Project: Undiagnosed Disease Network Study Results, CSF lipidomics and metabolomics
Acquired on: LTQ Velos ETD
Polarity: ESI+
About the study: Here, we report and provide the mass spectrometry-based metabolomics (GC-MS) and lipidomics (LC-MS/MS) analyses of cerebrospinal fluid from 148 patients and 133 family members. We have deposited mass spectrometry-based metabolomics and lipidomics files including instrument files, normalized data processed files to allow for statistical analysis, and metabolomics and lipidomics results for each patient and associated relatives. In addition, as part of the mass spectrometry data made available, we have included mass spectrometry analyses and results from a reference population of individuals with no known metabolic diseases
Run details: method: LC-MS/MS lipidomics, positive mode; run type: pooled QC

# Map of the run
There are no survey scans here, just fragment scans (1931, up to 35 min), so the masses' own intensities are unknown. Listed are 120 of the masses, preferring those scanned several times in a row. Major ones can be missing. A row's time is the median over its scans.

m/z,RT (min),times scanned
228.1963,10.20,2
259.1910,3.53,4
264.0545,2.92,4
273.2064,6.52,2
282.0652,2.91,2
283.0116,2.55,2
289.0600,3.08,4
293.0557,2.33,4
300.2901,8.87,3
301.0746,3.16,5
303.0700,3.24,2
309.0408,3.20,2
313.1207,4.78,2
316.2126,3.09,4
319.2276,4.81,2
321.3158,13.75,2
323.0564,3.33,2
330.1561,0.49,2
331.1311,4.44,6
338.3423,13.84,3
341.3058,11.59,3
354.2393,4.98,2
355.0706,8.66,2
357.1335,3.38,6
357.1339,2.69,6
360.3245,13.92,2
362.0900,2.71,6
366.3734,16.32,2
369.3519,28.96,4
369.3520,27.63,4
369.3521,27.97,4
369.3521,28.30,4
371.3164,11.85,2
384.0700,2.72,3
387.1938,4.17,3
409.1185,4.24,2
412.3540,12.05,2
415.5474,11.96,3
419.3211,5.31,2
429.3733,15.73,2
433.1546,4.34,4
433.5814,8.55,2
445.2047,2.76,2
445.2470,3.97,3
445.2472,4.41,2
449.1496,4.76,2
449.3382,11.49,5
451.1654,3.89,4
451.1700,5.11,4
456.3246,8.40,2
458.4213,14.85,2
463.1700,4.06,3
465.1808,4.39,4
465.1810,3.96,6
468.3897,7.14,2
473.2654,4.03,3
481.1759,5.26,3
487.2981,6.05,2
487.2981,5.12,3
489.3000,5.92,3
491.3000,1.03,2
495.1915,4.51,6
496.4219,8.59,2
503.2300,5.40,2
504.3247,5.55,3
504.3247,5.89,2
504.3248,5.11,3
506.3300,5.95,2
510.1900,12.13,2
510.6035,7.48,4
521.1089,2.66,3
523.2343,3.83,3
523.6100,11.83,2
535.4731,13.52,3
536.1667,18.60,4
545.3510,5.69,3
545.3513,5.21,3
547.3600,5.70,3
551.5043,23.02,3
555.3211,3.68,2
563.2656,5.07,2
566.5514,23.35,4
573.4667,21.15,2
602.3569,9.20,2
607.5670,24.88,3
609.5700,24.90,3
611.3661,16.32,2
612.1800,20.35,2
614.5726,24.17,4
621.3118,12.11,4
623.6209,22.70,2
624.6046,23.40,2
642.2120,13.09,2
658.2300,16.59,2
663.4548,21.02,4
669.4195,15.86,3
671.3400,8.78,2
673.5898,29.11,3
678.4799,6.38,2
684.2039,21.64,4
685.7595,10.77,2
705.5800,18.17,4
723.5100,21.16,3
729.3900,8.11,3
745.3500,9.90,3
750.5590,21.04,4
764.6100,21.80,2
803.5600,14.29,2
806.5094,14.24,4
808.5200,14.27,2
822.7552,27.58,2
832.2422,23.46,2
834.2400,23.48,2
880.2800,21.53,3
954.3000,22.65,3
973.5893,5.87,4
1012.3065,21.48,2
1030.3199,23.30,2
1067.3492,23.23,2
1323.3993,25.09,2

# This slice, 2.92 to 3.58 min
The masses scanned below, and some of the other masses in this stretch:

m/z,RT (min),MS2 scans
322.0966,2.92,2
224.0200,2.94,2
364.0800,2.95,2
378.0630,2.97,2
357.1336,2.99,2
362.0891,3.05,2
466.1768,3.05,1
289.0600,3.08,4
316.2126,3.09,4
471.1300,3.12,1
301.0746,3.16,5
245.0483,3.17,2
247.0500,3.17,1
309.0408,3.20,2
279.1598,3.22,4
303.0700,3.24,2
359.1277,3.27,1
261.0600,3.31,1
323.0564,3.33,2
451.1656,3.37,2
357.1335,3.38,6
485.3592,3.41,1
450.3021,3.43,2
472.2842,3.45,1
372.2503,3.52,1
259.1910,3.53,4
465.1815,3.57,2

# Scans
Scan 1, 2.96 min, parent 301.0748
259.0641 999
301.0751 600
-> Mass differences fit C2H2O to 259.0641. Tentatively Clobazam, CN1C(=O)CC(=O)N(c2ccccc2)c2cc(Cl)ccc21 (C16H13ClN2O2, [M+H]+). Likely class: Benzodiazepines. This scan alone may not settle the call.
Ranked candidates for C16H13ClN2O2 [M+H]+: Clobazam, CN1C(=O)CC(=O)N(c2ccccc2)c2cc(Cl)ccc21 66% | other 34%

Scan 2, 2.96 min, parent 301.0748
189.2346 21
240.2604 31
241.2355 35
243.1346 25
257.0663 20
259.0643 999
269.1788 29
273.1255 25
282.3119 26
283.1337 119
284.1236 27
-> Mass differences fit C2H2O to 259.0643. Likely Clobazam, CN1C(=O)CC(=O)N(c2ccccc2)c2cc(Cl)ccc21 (C16H13ClN2O2, [M+H]+). Likely class: Benzodiazepines.
Ranked candidates for C16H13ClN2O2 [M+H]+: Clobazam, CN1C(=O)CC(=O)N(c2ccccc2)c2cc(Cl)ccc21 71% | other 29%

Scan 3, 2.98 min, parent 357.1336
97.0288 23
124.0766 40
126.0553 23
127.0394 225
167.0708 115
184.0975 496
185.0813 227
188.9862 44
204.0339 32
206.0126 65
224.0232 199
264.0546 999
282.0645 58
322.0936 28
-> Peaks explained: 264.0546 C9H14NO6S+, 184.0975 C9H14NO3+. Putatively topiramate (C12H21NO8S, [M+NH4]+): CC1(C)OC2COC3(COS(N)(=O)=O)OC(C)(C)OC3C2O1 No standard was run, so an isomer is possible. Class: Dioxolopyrans.

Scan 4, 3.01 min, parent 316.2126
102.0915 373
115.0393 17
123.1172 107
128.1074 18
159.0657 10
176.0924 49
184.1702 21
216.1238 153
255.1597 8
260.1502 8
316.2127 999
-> Fragment formulas: 216.1238 C10H18NO4+, 176.0924 C7H14NO4+, 123.1172 C9H15+, 102.0915 C5H12NO+. Tentatively COC(=O)CCC(=O)OCCN1C(C)(C)CC(O)CC1(C)C (C16H29NO5, [M+H]+). Likely class: Fatty Acyls.
Ranked candidates for C16H29NO5 [M+H]+: COC(=O)CCC(=O)OCCN1C(C)(C)CC(O)CC1(C)C 61% | C=C(CC(=O)OC)OOCCN1C(C)(C)CC(O)CC1(C)C 7% | COC(=O)CCC(=O)OCCN1C(C)(C)CCC(O)C1(C)C 5% | other 27%

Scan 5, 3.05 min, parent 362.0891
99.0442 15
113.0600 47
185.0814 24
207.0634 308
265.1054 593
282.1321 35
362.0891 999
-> Comes out with scan 3, and the two masses fit one molecule, C12H21NO8S, as [M+NH4]+ there and [M+Na]+ here. Fragments: 282.1321 C12H21NNaO5+, 265.1054 C12H18NaO5+, 207.0634 C9H12NaO4+, 185.0814 C9H13O4+, 113.0600 C6H9O2+. topiramate, C12H21NO8S, [M+Na]+, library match (level 2). SMILES CC1(C)OC2COC3(COS(N)(=O)=O)OC(C)(C)OC3C2O1 Regioisomers cannot be ruled out by MS2. (Organoheterocyclic compounds > Dioxolopyrans)

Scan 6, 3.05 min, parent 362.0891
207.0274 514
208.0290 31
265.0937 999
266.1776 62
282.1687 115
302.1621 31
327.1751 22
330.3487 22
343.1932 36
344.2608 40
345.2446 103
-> Comes out with scan 3, and the two masses fit one molecule, C12H21NO8S, as [M+NH4]+ there and [M+Na]+ here. [M+Na]+ of C12H21NO8S; probably topiramate, CC1(C)OC2COC3(COS(N)(=O)=O)OC(C)(C)OC3C2O1 or a near isomer. Likely class: Dioxolopyrans. This scan alone may not settle the call.

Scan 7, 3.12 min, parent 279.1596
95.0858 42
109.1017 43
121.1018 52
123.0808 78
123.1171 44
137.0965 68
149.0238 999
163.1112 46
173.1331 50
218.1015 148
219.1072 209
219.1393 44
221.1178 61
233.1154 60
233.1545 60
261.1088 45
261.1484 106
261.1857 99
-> Mass differences fit H2O to 261.1484. C16H23O4+; most likely C16H22O4 as [M+H]+. No structure assigned.
Ranked candidates for C16H22O4 [M+H]+: Dibutyl phthalate, CCCCOC(=O)c1ccccc1C(=O)OCCCC 17% | Octyl hydrogen phthalate, CCCCCCCCOC(=O)c1ccccc1C(=O)O 8% | Diisobutyl phthalate, CC(C)COC(=O)c1ccccc1C(=O)OCC(C)C 7% | MEHP, CCCCC(CC)COC(=O)c1ccccc1C(=O)O 5% | other 63%

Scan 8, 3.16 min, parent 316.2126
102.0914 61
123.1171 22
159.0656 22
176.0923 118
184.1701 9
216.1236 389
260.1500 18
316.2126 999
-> Tentatively COC(=O)CCC(=O)OCCN1C(C)(C)CC(O)CC1(C)C (C16H29NO5, [M+H]+).
Ranked candidates for C16H29NO5 [M+H]+: COC(=O)CCC(=O)OCCN1C(C)(C)CC(O)CC1(C)C 65% | C=C(CC(=O)OC)OOCCN1C(C)(C)CC(O)CC1(C)C 6% | COC(=O)CCC(=O)OCCN1C(C)(C)CCC(O)C1(C)C 3% | other 26%

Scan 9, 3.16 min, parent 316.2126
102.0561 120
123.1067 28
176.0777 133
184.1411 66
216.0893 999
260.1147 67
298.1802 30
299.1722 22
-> Ion formula C16H30NO5+; adduct and structure open. This scan alone may not settle the call. Much of the strong signal is not assigned to this ion.

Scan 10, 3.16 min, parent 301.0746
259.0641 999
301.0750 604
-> Mass differences fit C2H2O to 259.0641. Tentatively Clobazam, CN1C(=O)CC(=O)N(c2ccccc2)c2cc(Cl)ccc21 (C16H13ClN2O2, [M+H]+). This scan alone may not settle the call.
Ranked candidates for C16H13ClN2O2 [M+H]+: Clobazam, CN1C(=O)CC(=O)N(c2ccccc2)c2cc(Cl)ccc21 61% | other 39%

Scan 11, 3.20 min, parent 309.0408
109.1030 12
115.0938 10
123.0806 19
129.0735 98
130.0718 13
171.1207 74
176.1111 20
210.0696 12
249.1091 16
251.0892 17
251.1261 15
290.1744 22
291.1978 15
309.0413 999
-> Tentative composition C15H11ClN2NaO2+. Another ion of the same compound would help confirm this.

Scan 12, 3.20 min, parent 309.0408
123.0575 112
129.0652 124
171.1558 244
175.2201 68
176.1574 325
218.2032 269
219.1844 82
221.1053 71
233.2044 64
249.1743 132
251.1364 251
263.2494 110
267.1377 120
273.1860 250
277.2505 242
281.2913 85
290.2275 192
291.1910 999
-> Tentative composition C15H11ClN2NaO2+. Another ion of the same compound would help confirm this.

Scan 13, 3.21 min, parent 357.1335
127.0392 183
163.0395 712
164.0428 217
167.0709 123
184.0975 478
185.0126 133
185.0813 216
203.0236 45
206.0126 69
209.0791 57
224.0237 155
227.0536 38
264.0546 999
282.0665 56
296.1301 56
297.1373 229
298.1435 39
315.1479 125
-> C12H21NO8S, [M+NH4]+: topiramate or an isomer (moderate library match). CC1(C)OC2COC3(COS(N)(=O)=O)OC(C)(C)OC3C2O1. Belongs to Organoheterocyclic compounds / Dioxolopyrans.

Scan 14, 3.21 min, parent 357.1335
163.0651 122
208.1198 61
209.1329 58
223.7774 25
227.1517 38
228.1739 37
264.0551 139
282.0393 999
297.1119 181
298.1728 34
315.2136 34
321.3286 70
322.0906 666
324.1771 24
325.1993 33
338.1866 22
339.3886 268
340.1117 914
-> Mass differences fit C2H4O2 to 297.1119. Tentative composition C12H25N2O8S+. This scan alone may not settle the call.

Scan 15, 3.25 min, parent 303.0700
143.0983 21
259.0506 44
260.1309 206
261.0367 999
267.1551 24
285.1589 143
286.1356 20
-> Tentative composition C16H13ClFN2O+.
Ranked candidates for C16H12ClFN2O [M+H]+: Fludiazepam, CN1C(=O)CN=C(c2ccccc2F)c2cc(Cl)ccc21 20% | other 80%

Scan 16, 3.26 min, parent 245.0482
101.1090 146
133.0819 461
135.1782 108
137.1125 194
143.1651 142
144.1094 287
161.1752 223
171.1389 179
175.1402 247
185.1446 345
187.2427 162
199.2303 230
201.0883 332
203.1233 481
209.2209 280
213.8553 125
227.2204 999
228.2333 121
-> Formula: undetermined. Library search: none.

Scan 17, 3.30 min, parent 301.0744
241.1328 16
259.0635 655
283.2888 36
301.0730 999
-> [M+H]+ of C16H13ClN2O2: Clobazam, CN1C(=O)CC(=O)N(c2ccccc2)c2cc(Cl)ccc21.
Ranked candidates for C16H13ClN2O2 [M+H]+: Clobazam, CN1C(=O)CC(=O)N(c2ccccc2)c2cc(Cl)ccc21 95% | other 5%

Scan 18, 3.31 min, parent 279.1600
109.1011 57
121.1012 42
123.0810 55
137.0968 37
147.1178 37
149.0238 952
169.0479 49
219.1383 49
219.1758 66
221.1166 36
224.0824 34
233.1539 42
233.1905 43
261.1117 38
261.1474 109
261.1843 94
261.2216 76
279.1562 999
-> C16H23O4+; most likely C16H22O4 as [M+H]+. No structure assigned. Likely class: Benzene and substituted derivatives.

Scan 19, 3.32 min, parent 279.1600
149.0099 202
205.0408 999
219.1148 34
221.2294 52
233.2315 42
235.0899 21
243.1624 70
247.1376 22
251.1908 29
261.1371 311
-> Ion formula C16H23O4+; adduct and structure open. This scan alone may not settle the call. Much of the strong signal is not assigned to this ion.

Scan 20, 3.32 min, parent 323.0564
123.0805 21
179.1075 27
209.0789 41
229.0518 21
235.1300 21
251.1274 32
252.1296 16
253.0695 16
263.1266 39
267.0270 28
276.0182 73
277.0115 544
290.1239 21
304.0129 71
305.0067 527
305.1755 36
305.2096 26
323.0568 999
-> Tentative composition C16H13ClN2NaO2+. Another ion of the same compound would help confirm this.

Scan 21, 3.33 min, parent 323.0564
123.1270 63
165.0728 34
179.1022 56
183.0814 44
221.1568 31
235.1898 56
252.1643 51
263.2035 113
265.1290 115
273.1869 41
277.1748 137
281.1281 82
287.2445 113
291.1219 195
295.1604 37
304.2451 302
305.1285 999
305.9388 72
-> Tentative composition C16H13ClN2NaO2+. Another ion of the same compound would help confirm this. Much of the strong signal is not assigned to this ion.

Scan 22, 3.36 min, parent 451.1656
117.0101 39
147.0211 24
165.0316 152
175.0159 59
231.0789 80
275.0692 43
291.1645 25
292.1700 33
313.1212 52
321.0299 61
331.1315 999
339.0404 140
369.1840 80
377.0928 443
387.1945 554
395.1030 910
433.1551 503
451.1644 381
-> Mass differences fit H2O to 433.1551, C4H8 to 395.1030. Formula candidates: C21H28N2O7P+ 0.14. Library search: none.

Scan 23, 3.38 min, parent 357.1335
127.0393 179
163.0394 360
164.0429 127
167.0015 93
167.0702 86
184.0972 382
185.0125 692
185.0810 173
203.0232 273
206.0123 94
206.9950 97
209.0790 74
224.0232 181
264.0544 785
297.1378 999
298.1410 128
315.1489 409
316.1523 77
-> Ion formula C12H25N2O8S+; adduct and structure open.

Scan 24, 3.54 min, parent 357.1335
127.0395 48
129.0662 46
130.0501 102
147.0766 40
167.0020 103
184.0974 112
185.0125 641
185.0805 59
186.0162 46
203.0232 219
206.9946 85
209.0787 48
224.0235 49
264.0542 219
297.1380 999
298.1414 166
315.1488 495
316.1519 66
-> Peaks explained: 264.0542 C9H14NO6S+, 203.0232 C4H11O7S+, 185.0125 C4H9O6S+, 184.0974 C9H14NO3+, 167.0020 C4H7O5S+, 130.0501 C5H8NO3+. Ion formula C12H25N2O8S+; adduct and structure open.

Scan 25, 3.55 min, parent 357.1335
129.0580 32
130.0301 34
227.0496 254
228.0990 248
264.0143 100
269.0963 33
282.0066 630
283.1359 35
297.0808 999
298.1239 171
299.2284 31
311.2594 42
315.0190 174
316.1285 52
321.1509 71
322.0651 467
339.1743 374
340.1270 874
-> Tentative composition C20H21O6+. Much of the strong signal is not assigned to this ion.

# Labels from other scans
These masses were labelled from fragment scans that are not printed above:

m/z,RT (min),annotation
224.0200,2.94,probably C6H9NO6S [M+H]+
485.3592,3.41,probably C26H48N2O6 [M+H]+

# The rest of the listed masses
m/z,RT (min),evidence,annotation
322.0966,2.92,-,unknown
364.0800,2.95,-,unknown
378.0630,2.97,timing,probably [M+K]+ of the molecule that gives 357.1336 (putatively topiramate or an isomer)
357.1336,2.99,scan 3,"putatively topiramate or an isomer, C12H21NO8S [M+NH4]+"
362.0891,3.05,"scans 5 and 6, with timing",probably [M+Na]+ of the molecule that gives 357.1336 (putatively topiramate or an isomer)
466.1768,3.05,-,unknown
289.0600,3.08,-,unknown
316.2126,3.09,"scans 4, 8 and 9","tentatively COC(=O)CCC(=O)OCCN1C(C)(C)CC(O)CC1(C)C, C16H29NO5 [M+H]+, usually a lab contaminant"
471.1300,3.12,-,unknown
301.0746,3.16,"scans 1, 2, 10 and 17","likely Clobazam, C16H13ClN2O2 [M+H]+"
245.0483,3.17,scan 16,unknown
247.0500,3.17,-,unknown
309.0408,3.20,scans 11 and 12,tentatively C15H11ClN2NaO2+
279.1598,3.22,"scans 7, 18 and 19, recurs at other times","probably C16H22O4 [M+H]+ (perhaps background, or a peak's tail)"
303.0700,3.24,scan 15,tentatively C16H13ClFN2O+
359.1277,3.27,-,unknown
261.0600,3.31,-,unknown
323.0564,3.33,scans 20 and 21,tentatively C16H13ClN2NaO2+
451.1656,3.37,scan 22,unknown
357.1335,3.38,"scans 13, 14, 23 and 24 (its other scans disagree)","tentatively topiramate or an isomer, C12H21NO8S [M+NH4]+"
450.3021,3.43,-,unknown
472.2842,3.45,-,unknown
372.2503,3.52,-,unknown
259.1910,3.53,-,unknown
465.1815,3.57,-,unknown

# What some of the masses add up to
- At 2.99 min, 3 masses probably come from one molecule, putatively topiramate or an isomer (C12H21NO8S): 357.1336 [M+NH4]+, 362.0891 [M+Na]+ and 378.0630 [M+K]+.